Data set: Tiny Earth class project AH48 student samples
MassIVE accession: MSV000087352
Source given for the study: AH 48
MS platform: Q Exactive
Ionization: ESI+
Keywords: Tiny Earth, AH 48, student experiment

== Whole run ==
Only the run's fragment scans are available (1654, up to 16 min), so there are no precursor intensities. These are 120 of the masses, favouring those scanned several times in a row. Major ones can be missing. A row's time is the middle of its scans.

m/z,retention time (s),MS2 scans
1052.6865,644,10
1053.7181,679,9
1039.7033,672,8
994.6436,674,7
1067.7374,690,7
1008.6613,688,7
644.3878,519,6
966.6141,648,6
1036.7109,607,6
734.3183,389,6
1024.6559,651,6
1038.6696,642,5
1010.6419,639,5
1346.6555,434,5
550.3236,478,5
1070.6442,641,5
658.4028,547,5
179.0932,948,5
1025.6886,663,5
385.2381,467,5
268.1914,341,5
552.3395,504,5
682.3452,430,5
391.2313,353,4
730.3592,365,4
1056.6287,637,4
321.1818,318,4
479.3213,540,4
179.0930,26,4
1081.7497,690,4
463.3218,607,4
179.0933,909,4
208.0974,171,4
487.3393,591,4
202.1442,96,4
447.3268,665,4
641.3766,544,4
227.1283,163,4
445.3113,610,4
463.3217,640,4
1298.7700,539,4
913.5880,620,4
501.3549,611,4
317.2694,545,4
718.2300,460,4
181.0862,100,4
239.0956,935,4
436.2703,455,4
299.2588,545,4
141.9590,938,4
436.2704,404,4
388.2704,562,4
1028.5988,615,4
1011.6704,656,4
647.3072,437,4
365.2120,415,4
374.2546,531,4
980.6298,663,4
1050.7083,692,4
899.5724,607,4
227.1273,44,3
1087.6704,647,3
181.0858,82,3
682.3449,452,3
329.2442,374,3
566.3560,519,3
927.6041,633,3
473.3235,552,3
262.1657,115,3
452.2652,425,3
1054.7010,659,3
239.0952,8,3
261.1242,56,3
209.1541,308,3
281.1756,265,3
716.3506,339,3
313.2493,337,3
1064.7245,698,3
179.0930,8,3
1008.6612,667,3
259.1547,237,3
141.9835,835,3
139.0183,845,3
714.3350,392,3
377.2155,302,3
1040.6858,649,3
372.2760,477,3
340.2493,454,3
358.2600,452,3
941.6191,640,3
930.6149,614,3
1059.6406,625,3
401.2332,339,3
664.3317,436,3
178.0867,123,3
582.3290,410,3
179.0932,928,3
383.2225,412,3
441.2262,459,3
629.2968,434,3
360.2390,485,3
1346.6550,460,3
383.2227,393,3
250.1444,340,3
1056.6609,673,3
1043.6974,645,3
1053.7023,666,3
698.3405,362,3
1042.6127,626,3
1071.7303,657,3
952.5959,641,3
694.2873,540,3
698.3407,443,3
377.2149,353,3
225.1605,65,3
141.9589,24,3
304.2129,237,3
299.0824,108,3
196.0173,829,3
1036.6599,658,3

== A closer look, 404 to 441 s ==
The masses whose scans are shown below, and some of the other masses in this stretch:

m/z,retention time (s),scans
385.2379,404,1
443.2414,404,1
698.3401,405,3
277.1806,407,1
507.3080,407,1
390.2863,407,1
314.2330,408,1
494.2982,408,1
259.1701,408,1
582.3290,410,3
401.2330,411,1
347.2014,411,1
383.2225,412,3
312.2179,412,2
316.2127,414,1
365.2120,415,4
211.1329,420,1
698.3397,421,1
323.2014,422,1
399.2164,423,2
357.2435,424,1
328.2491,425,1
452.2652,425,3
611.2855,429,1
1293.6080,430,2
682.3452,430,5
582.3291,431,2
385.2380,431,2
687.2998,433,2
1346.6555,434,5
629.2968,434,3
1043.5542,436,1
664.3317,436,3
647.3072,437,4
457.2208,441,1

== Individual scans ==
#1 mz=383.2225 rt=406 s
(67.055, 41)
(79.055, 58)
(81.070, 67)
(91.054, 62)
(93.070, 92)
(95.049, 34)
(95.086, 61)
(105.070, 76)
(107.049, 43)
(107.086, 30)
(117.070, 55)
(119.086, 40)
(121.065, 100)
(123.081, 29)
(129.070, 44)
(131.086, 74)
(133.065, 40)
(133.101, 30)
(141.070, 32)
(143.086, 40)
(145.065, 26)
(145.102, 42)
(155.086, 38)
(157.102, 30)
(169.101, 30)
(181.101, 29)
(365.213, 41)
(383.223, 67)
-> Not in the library, but it fragments like Bufarenogin (CC12CCC(O)CC1CCC1C2C(=O)C(O)C2(C)C(c3ccc(=O)oc3)CCC12O) offset by -34.0055 = -H2O2. Ion C24H31O4+, neutral C24H30O4. Likely change: H2O2 fewer. The formula is firmer than the structure.
Fragment ions:
383.223 C24H31O4+ precursor
365.213 C24H29O3+ (loss of H2O)
169.101 C13H13+
157.102 C12H13+
155.086 C12H11+
145.102 C11H13+
145.065 C10H9O+
143.086 C11H11+
141.070 C11H9+
133.101 C10H13+
133.065 C9H9O+
131.086 C10H11+
129.070 C10H9+
121.065 C8H9O+
119.086 C9H11+
117.070 C9H9+
107.086 C8H11+
107.049 C7H7O+
105.070 C8H9+
95.086 C7H11+
95.049 C6H7O+
93.070 C7H9+
91.054 C7H7+
81.070 C6H9+
79.055 C6H7+
67.055 C5H7+

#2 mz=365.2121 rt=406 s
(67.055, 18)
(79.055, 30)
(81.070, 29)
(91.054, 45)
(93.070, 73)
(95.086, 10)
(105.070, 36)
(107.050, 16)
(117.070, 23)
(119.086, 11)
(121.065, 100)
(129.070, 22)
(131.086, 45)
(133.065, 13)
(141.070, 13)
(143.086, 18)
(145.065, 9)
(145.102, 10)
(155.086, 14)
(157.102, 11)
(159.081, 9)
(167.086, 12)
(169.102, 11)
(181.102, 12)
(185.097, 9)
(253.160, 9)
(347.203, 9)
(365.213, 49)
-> Composition C24H29O3+; not identified further. (p = 1.00).
Fragment ions:
365.213 C24H29O3+ precursor
347.203 C24H27O2+ (loss of H2O)
253.160 C18H21O+
185.097 C13H13O+
181.102 C14H13+
169.102 C13H13+
167.086 C13H11+
159.081 C11H11O+
157.102 C12H13+
155.086 C12H11+
145.102 C11H13+
145.065 C10H9O+
143.086 C11H11+
141.070 C11H9+
133.065 C9H9O+
131.086 C10H11+
129.070 C10H9+
121.065 C8H9O+
119.086 C9H11+
117.070 C9H9+
107.050 C7H7O+
105.070 C8H9+
95.086 C7H11+
93.070 C7H9+
91.054 C7H7+
81.070 C6H9+
79.055 C6H7+
67.055 C5H7+

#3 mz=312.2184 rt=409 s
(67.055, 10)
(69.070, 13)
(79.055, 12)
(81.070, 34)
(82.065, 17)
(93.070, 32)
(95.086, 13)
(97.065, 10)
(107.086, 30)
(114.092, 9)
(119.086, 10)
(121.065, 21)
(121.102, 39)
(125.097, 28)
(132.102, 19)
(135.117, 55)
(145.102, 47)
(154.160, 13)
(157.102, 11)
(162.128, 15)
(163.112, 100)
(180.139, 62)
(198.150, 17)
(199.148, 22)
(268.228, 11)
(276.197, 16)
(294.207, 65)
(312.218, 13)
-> Composition C17H30NO4+; not identified further. (p = 0.99).
Fragment ions:
312.218 C17H30NO4+ precursor
294.207 C17H28NO3+ (loss of H2O)
276.197 C17H26NO2+ (loss of 2 H2O)
268.228 C16H30NO2+ (loss of CO2)
199.148 C15H19+
198.150 C11H20NO2+
180.139 C11H18NO+
163.112 C11H15O+
162.128 C11H16N+
157.102 C12H13+
154.160 C10H20N+
145.102 C11H13+
135.117 C10H15+
132.102 C6H14NO2+
125.097 C8H13O+
121.102 C9H13+
121.065 C8H9O+
119.086 C9H11+
114.092 C6H12NO+
107.086 C8H11+
97.065 C6H9O+
95.086 C7H11+
93.070 C7H9+
82.065 C5H8N+
81.070 C6H9+
79.055 C6H7+
69.070 C5H9+
67.055 C5H7+

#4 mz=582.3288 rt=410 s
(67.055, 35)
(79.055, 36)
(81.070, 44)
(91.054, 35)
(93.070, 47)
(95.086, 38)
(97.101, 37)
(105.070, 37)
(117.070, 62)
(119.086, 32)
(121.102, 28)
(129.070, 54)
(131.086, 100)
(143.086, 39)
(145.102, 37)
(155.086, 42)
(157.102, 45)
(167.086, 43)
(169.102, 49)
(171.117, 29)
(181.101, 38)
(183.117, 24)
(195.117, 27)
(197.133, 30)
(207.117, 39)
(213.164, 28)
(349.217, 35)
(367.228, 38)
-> Tentatively Macrolactin R, CC1CCCC=CC=CC(O)CC(O)CC=CC=CC(OC2OC(CO)C(O)C(O)C2O)CC=CC=CC(=O)O1 or a related isomer (C30H44O10, [M+NH4]+). (p = 0.51).
Possible structures for C30H44O10 [M+NH4]+ (probability):
0.41 Macrolactin R, CC1CCCC=CC=CC(O)CC(O)CC=CC=CC(OC2OC(CO)C(O)C(O)C2O)CC=CC=CC(=O)O1
0.07 Bamemacrolactin C, CC1CCC(O)C=CC=CCCC(O)CC=CC=CC(OC2OC(CO)C(O)C(O)C2O)CC=CC=CC(=O)O1
0.52 something else
Fragment ions:
213.164 C16H21+
207.117 C16H15+
197.133 C15H17+
195.117 C15H15+
183.117 C14H15+
181.101 C14H13+
171.117 C13H15+
169.102 C13H13+
167.086 C13H11+
157.102 C12H13+
155.086 C12H11+
145.102 C11H13+
143.086 C11H11+
131.086 C10H11+
129.070 C10H9+
121.102 C9H13+
119.086 C9H11+
117.070 C9H9+
105.070 C8H9+
97.101 C7H13+
95.086 C7H11+
93.070 C7H9+
91.054 C7H7+
81.070 C6H9+
79.055 C6H7+
67.055 C5H7+

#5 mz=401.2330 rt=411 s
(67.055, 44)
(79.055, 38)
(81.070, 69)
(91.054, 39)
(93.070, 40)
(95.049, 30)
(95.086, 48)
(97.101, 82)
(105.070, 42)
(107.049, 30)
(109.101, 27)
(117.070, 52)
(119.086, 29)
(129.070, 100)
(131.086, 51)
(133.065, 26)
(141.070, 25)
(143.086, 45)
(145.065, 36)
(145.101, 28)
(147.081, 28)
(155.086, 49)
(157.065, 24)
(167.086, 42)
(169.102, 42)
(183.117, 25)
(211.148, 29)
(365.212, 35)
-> Composition C24H33O5+; not identified further. (p = 1.00).
Fragment ions:
365.212 C24H29O3+ (loss of 2 H2O)
211.148 C16H19+
183.117 C14H15+
169.102 C13H13+
167.086 C13H11+
157.065 C11H9O+
155.086 C12H11+
147.081 C10H11O+
145.101 C11H13+
145.065 C10H9O+
143.086 C11H11+
141.070 C11H9+
133.065 C9H9O+
131.086 C10H11+
129.070 C10H9+
119.086 C9H11+
117.070 C9H9+
109.101 C8H13+
107.049 C7H7O+
105.070 C8H9+
97.101 C7H13+
95.086 C7H11+
95.049 C6H7O+
93.070 C7H9+
91.054 C7H7+
81.070 C6H9+
79.055 C6H7+
67.055 C5H7+

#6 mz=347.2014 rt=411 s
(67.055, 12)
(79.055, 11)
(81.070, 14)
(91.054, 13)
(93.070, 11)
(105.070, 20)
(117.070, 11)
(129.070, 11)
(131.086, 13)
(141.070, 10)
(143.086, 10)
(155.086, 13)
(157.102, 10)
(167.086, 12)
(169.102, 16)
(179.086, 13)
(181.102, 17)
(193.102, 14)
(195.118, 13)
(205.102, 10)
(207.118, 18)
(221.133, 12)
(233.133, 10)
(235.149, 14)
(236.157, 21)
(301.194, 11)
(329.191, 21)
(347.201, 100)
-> Composition C24H27O2+; not identified further. (p = 0.98).
Fragment ions:
347.201 C24H27O2+ precursor
329.191 C24H25O+ (loss of H2O)
236.157 C18H20+•
235.149 C18H19+
233.133 C18H17+
221.133 C17H17+
207.118 C16H15+
205.102 C16H13+
195.118 C15H15+
193.102 C15H13+
181.102 C14H13+
179.086 C14H11+
169.102 C13H13+
167.086 C13H11+
157.102 C12H13+
155.086 C12H11+
143.086 C11H11+
141.070 C11H9+
131.086 C10H11+
129.070 C10H9+
117.070 C9H9+
105.070 C8H9+
93.070 C7H9+
91.054 C7H7+
81.070 C6H9+
79.055 C6H7+
67.055 C5H7+

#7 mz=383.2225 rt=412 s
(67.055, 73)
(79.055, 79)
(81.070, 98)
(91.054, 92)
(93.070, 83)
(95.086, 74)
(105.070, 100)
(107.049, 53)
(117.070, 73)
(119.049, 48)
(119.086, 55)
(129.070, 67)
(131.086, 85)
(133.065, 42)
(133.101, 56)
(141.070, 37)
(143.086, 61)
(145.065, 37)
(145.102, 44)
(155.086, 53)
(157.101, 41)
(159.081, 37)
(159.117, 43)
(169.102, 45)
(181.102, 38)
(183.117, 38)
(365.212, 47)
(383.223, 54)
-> Level 3: related to the [M+H-2H2O]+ ion of Iloprost, CC#CCC(C)C(O)C=CC1C(O)CC2CC(=CCCCC(=O)O)CC21, with +C2H2O2 (+58.0055 Da). Ion formula C24H31O4+. The formula is firmer than the structure.
Fragment ions:
383.223 C24H31O4+ precursor
365.212 C24H29O3+ (loss of H2O)
183.117 C14H15+
181.102 C14H13+
169.102 C13H13+
159.117 C12H15+
157.101 C12H13+
155.086 C12H11+
145.102 C11H13+
143.086 C11H11+
141.070 C11H9+
133.101 C10H13+
131.086 C10H11+
129.070 C10H9+
119.086 C9H11+
117.070 C9H9+
105.070 C8H9+
95.086 C7H11+
93.070 C7H9+
91.054 C7H7+
81.070 C6H9+
79.055 C6H7+
67.055 C5H7+

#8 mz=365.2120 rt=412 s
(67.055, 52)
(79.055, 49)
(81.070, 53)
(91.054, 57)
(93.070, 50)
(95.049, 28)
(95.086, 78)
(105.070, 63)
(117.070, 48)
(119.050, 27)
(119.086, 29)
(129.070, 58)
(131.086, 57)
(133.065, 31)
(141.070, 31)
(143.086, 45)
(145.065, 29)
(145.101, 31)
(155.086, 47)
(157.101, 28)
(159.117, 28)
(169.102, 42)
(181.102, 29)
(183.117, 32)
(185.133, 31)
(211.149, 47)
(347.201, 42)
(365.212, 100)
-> Composition C24H29O3+; not identified further. (p = 1.00).
Fragment ions:
365.212 C24H29O3+ precursor
347.201 C24H27O2+ (loss of H2O)
211.149 C16H19+
185.133 C14H17+
183.117 C14H15+
181.102 C14H13+
169.102 C13H13+
159.117 C12H15+
157.101 C12H13+
155.086 C12H11+
145.101 C11H13+
145.065 C10H9O+
143.086 C11H11+
141.070 C11H9+
133.065 C9H9O+
131.086 C10H11+
129.070 C10H9+
119.086 C9H11+
119.050 C8H7O+
117.070 C9H9+
105.070 C8H9+
95.086 C7H11+
95.049 C6H7O+
93.070 C7H9+
91.054 C7H7+
81.070 C6H9+
79.055 C6H7+
67.055 C5H7+

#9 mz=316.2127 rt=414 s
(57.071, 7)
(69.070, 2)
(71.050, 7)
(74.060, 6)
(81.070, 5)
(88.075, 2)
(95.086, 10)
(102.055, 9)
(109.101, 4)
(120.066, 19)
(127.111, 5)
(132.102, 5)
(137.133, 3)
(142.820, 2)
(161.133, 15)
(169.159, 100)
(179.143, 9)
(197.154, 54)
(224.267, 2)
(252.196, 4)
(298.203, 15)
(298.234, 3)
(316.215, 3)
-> Ion C16H30NO5+, likely [M+H]+ of C16H29NO5; structure open. (p = 1.00). Class: Carboxylic acids and derivatives.
Fragment ions:
316.215 C16H30NO5+ precursor
298.203 C16H28NO4+ (loss of H2O)
252.196 C15H26NO2+ (loss of CH2O2 + H2O)
197.154 C12H21O2+
179.143 C12H19O+
169.159 C11H21O+
161.133 C12H17+
132.102 C6H14NO2+
127.111 C8H15O+
120.066 C4H10NO3+
109.101 C8H13+
102.055 C4H8NO2+
95.086 C7H11+
81.070 C6H9+
74.060 C3H8NO+
71.050 C4H7O+
57.071 C4H9+

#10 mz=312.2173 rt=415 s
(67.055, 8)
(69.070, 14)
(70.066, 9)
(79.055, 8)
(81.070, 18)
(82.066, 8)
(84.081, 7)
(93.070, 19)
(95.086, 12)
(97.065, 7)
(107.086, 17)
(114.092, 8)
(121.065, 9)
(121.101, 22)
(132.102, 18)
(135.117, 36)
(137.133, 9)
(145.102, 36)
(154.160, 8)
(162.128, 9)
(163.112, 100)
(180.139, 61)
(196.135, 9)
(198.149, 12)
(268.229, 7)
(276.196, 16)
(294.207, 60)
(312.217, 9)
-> Composition C17H30NO4+; not identified further. (p = 0.99).
Fragment ions:
312.217 C17H30NO4+ precursor
294.207 C17H28NO3+ (loss of H2O)
276.196 C17H26NO2+ (loss of 2 H2O)
268.229 C16H30NO2+ (loss of CO2)
198.149 C11H20NO2+
196.135 C11H18NO2+
180.139 C11H18NO+
163.112 C11H15O+
162.128 C11H16N+
154.160 C10H20N+
145.102 C11H13+
137.133 C10H17+
135.117 C10H15+
132.102 C6H14NO2+
121.101 C9H13+
121.065 C8H9O+
114.092 C6H12NO+
107.086 C8H11+
97.065 C6H9O+
95.086 C7H11+
93.070 C7H9+
84.081 C5H10N+
82.066 C5H8N+
81.070 C6H9+
79.055 C6H7+
70.066 C4H8N+
69.070 C5H9+
67.055 C5H7+

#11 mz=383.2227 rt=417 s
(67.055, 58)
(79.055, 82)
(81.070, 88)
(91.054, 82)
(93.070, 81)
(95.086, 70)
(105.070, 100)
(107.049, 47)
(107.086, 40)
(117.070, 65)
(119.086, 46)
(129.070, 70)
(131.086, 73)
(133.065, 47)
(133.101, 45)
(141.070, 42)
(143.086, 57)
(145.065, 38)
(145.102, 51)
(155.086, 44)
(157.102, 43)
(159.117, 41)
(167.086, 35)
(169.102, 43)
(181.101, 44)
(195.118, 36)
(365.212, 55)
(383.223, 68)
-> Composition C24H31O4+; not identified further. (p = 1.00).
Fragment ions:
383.223 C24H31O4+ precursor
365.212 C24H29O3+ (loss of H2O)
195.118 C15H15+
181.101 C14H13+
169.102 C13H13+
167.086 C13H11+
159.117 C12H15+
157.102 C12H13+
155.086 C12H11+
145.102 C11H13+
145.065 C10H9O+
143.086 C11H11+
141.070 C11H9+
133.101 C10H13+
133.065 C9H9O+
131.086 C10H11+
129.070 C10H9+
119.086 C9H11+
117.070 C9H9+
107.086 C8H11+
107.049 C7H7O+
105.070 C8H9+
95.086 C7H11+
93.070 C7H9+
91.054 C7H7+
81.070 C6H9+
79.055 C6H7+
67.055 C5H7+

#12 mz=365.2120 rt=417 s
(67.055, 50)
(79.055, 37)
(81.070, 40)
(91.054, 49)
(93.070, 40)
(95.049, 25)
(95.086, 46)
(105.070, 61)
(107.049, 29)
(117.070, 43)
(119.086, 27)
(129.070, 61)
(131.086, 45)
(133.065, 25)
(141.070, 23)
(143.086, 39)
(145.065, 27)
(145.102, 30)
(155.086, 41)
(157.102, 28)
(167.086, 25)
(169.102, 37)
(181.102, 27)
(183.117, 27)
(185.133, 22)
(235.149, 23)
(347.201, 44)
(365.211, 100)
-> Composition C24H29O3+; not identified further. (p = 1.00).
Fragment ions:
365.211 C24H29O3+ precursor
347.201 C24H27O2+ (loss of H2O)
235.149 C18H19+
185.133 C14H17+
183.117 C14H15+
181.102 C14H13+
169.102 C13H13+
167.086 C13H11+
157.102 C12H13+
155.086 C12H11+
145.102 C11H13+
145.065 C10H9O+
143.086 C11H11+
141.070 C11H9+
133.065 C9H9O+
131.086 C10H11+
129.070 C10H9+
119.086 C9H11+
117.070 C9H9+
107.049 C7H7O+
105.070 C8H9+
95.086 C7H11+
95.049 C6H7O+
93.070 C7H9+
91.054 C7H7+
81.070 C6H9+
79.055 C6H7+
67.055 C5H7+

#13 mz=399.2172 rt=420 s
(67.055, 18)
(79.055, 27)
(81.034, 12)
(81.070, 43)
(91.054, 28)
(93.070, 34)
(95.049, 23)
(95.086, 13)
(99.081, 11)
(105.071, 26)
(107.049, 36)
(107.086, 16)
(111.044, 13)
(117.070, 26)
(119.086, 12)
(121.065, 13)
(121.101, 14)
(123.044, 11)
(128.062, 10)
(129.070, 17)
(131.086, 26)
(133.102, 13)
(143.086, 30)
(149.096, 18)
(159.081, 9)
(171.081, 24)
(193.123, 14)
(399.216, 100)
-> Precursor ion composition C24H31O5+; no structure assigned.
Fragment ions:
399.216 C24H31O5+ precursor
193.123 C12H17O2+
171.081 C12H11O+
159.081 C11H11O+
149.096 C10H13O+
143.086 C11H11+
133.102 C10H13+
131.086 C10H11+
129.070 C10H9+
128.062 C10H8+•
123.044 C7H7O2+
121.101 C9H13+
121.065 C8H9O+
119.086 C9H11+
117.070 C9H9+
111.044 C6H7O2+
107.086 C8H11+
107.049 C7H7O+
105.071 C8H9+
99.081 C6H11O+
95.086 C7H11+
95.049 C6H7O+
93.070 C7H9+
91.054 C7H7+
81.070 C6H9+
81.034 C5H5O+
79.055 C6H7+
67.055 C5H7+

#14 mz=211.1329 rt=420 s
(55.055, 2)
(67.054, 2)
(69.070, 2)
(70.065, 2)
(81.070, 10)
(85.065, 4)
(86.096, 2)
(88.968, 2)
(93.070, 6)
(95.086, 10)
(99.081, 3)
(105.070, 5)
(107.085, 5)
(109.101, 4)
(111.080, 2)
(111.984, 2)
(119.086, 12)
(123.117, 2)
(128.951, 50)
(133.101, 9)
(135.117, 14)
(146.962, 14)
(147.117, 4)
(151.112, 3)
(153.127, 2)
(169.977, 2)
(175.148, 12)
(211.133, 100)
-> Ion formula probably C12H19O3+.

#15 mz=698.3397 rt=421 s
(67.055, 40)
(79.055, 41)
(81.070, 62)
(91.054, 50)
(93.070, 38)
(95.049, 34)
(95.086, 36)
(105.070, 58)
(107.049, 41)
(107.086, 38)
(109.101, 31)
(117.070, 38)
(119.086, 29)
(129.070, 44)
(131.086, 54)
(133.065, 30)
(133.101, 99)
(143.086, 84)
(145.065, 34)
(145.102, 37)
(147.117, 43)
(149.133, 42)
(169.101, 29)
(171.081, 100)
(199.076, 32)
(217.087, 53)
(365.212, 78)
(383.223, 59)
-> Ion formula probably C34H52NO14+. (p = 0.57).
Fragment ions:
383.223 C24H31O4+
365.212 C24H29O3+
217.087 C13H13O3+
199.076 C13H11O2+
171.081 C12H11O+
169.101 C13H13+
149.133 C11H17+
147.117 C11H15+
145.102 C11H13+
145.065 C10H9O+
143.086 C11H11+
133.101 C10H13+
133.065 C9H9O+
131.086 C10H11+
129.070 C10H9+
119.086 C9H11+
117.070 C9H9+
109.101 C8H13+
107.086 C8H11+
107.049 C7H7O+
105.070 C8H9+
95.086 C7H11+
95.049 C6H7O+
93.070 C7H9+
91.054 C7H7+
81.070 C6H9+
79.055 C6H7+
67.055 C5H7+

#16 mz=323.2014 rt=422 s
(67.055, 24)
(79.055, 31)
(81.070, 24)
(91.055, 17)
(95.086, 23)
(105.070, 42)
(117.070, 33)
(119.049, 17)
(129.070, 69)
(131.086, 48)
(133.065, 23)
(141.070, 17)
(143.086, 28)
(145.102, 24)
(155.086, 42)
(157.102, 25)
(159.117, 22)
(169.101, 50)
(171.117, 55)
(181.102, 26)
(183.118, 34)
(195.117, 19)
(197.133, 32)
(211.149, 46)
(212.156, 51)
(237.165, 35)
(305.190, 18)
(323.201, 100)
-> Composition C22H27O2+; not identified further. (p = 1.00).
Fragment ions:
323.201 C22H27O2+ precursor
305.190 C22H25O+ (loss of H2O)
237.165 C18H21+ (loss of C4H6O2)
212.156 C16H20+•
211.149 C16H19+
197.133 C15H17+
195.117 C15H15+
183.118 C14H15+
181.102 C14H13+
171.117 C13H15+
169.101 C13H13+
159.117 C12H15+
157.102 C12H13+
155.086 C12H11+
145.102 C11H13+
143.086 C11H11+
141.070 C11H9+
133.065 C9H9O+
131.086 C10H11+
129.070 C10H9+
119.049 C8H7O+
117.070 C9H9+
105.070 C8H9+
95.086 C7H11+
91.055 C7H7+
81.070 C6H9+
79.055 C6H7+
67.055 C5H7+

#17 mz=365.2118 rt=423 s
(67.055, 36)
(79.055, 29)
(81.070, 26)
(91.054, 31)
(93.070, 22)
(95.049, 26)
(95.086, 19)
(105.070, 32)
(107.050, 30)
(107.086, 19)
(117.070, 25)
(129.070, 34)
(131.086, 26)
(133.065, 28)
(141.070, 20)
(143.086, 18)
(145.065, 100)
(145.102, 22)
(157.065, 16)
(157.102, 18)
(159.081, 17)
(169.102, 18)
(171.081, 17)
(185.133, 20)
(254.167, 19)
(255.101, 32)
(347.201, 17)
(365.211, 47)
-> Composition C24H29O3+; not identified further. (p = 0.91).
Fragment ions:
365.211 C24H29O3+ precursor
347.201 C24H27O2+ (loss of H2O)
254.167 C18H22O+•
185.133 C14H17+
171.081 C12H11O+
169.102 C13H13+
159.081 C11H11O+
157.102 C12H13+
157.065 C11H9O+
145.102 C11H13+
145.065 C10H9O+
143.086 C11H11+
141.070 C11H9+
133.065 C9H9O+
131.086 C10H11+
129.070 C10H9+
117.070 C9H9+
107.086 C8H11+
107.050 C7H7O+
105.070 C8H9+
95.086 C7H11+
95.049 C6H7O+
93.070 C7H9+
91.054 C7H7+
81.070 C6H9+
79.055 C6H7+
67.055 C5H7+

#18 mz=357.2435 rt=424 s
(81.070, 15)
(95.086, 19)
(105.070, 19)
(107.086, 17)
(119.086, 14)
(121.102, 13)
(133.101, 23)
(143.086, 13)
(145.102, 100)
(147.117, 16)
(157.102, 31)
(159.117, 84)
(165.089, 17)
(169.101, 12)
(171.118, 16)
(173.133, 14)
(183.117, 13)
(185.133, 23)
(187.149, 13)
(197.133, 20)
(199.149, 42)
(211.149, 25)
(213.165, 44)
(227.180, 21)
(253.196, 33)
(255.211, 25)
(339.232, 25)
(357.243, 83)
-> Composition C23H33O3+; not identified further. (p = 1.00).
Fragment ions:
357.243 C23H33O3+ precursor
339.232 C23H31O2+ (loss of H2O)
255.211 C19H27+
253.196 C19H25+
227.180 C17H23+
213.165 C16H21+
211.149 C16H19+
199.149 C15H19+
197.133 C15H17+
187.149 C14H19+
185.133 C14H17+
183.117 C14H15+
173.133 C13H17+
171.118 C13H15+
169.101 C13H13+
159.117 C12H15+
157.102 C12H13+
147.117 C11H15+
145.102 C11H13+
143.086 C11H11+
133.101 C10H13+
121.102 C9H13+
119.086 C9H11+
107.086 C8H11+
105.070 C8H9+
95.086 C7H11+
81.070 C6H9+

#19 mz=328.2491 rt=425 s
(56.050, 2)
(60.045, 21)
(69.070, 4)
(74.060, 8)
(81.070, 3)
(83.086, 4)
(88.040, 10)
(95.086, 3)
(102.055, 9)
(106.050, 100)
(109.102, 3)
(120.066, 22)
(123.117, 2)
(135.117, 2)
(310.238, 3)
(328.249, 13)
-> Ion C18H34NO4+, likely [M+H]+ of C18H33NO4; structure open. (p = 0.92). Class: Carboxylic acids and derivatives.
Fragment ions:
328.249 C18H34NO4+ precursor
120.066 C4H10NO3+
106.050 C3H8NO3+
102.055 C4H8NO2+
88.040 C3H6NO2+
74.060 C3H8NO+
60.045 C2H6NO+

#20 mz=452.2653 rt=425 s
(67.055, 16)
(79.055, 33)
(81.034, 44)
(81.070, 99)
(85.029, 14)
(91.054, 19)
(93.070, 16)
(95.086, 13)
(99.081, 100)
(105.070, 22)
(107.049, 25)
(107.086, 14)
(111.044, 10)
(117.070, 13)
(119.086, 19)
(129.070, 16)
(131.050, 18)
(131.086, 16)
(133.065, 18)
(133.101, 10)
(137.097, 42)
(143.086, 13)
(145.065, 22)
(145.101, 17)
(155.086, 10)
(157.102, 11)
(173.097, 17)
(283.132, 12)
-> Ion C24H38NO7+, likely [M+NH4]+ of C24H34O7; structure open. (p = 0.97).
Fragment ions:
173.097 C12H13O+
157.102 C12H13+
155.086 C12H11+
145.101 C11H13+
145.065 C10H9O+
143.086 C11H11+
137.097 C9H13O+
133.101 C10H13+
133.065 C9H9O+
131.086 C10H11+
131.050 C9H7O+
129.070 C10H9+
119.086 C9H11+
117.070 C9H9+
111.044 C6H7O2+
107.086 C8H11+
107.049 C7H7O+
105.070 C8H9+
99.081 C6H11O+
95.086 C7H11+
93.070 C7H9+
91.054 C7H7+
85.029 C4H5O2+
81.070 C6H9+
81.034 C5H5O+
79.055 C6H7+
67.055 C5H7+

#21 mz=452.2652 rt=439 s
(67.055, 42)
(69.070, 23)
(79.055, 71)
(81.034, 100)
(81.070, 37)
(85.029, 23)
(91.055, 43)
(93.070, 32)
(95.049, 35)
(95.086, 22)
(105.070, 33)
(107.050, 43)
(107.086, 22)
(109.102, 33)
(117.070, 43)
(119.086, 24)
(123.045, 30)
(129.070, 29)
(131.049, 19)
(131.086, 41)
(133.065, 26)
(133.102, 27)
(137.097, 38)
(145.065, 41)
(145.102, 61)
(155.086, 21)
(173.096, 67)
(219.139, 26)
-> Ion C24H38NO7+, likely [M+NH4]+ of C24H34O7; structure open. (p = 0.97).
Fragment ions:
219.139 C14H19O2+
173.096 C12H13O+
155.086 C12H11+
145.102 C11H13+
145.065 C10H9O+
137.097 C9H13O+
133.102 C10H13+
133.065 C9H9O+
131.086 C10H11+
131.049 C9H7O+
129.070 C10H9+
123.045 C7H7O2+
119.086 C9H11+
117.070 C9H9+
109.102 C8H13+
107.086 C8H11+
107.050 C7H7O+
105.070 C8H9+
95.086 C7H11+
95.049 C6H7O+
93.070 C7H9+
91.055 C7H7+
85.029 C4H5O2+
81.070 C6H9+
81.034 C5H5O+
79.055 C6H7+
69.070 C5H9+
67.055 C5H7+

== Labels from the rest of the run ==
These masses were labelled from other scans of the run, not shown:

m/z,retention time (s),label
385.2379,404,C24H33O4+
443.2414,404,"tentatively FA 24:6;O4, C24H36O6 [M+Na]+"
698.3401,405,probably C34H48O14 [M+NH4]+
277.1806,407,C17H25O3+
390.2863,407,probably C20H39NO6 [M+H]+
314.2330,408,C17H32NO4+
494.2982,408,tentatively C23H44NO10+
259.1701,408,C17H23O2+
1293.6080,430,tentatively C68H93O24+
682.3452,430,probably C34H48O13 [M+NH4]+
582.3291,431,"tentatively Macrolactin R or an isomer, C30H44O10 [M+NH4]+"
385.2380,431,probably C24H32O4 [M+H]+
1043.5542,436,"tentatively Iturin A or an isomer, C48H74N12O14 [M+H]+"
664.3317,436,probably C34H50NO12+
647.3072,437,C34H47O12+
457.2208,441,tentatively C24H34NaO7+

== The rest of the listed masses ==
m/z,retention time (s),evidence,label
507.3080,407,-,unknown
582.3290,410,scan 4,"tentatively Macrolactin R or an isomer, C30H44O10 [M+NH4]+"
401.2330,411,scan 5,C24H33O5+
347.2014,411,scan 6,C24H27O2+
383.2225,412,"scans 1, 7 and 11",C24H31O4+
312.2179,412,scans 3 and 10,C17H30NO4+
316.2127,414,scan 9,probably C16H29NO5 [M+H]+
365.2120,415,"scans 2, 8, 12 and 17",C24H29O3+
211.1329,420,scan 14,tentatively C12H19O3+
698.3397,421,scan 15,tentatively C34H52NO14+
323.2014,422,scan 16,C22H27O2+
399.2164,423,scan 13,C24H31O5+
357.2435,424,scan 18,C23H33O3+
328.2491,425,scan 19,probably C18H33NO4 [M+H]+
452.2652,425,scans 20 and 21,probably C24H34O7 [M+NH4]+
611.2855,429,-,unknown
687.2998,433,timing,probably [M+Na]+ of the molecule that gives 682.3452 (C34H48O13)
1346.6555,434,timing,probably [2M+NH4]+ of the molecule that gives 682.3452 (C34H48O13)
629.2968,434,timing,probably [M+H-2H2O]+ of the molecule that gives 682.3452 (C34H48O13)

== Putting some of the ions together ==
- At 430 s, 4 masses probably come from one molecule, C34H48O13: 682.3452 [M+NH4]+, 687.2998 [M+Na]+, 629.2968 [M+H-2H2O]+ and 1346.6555 [2M+NH4]+.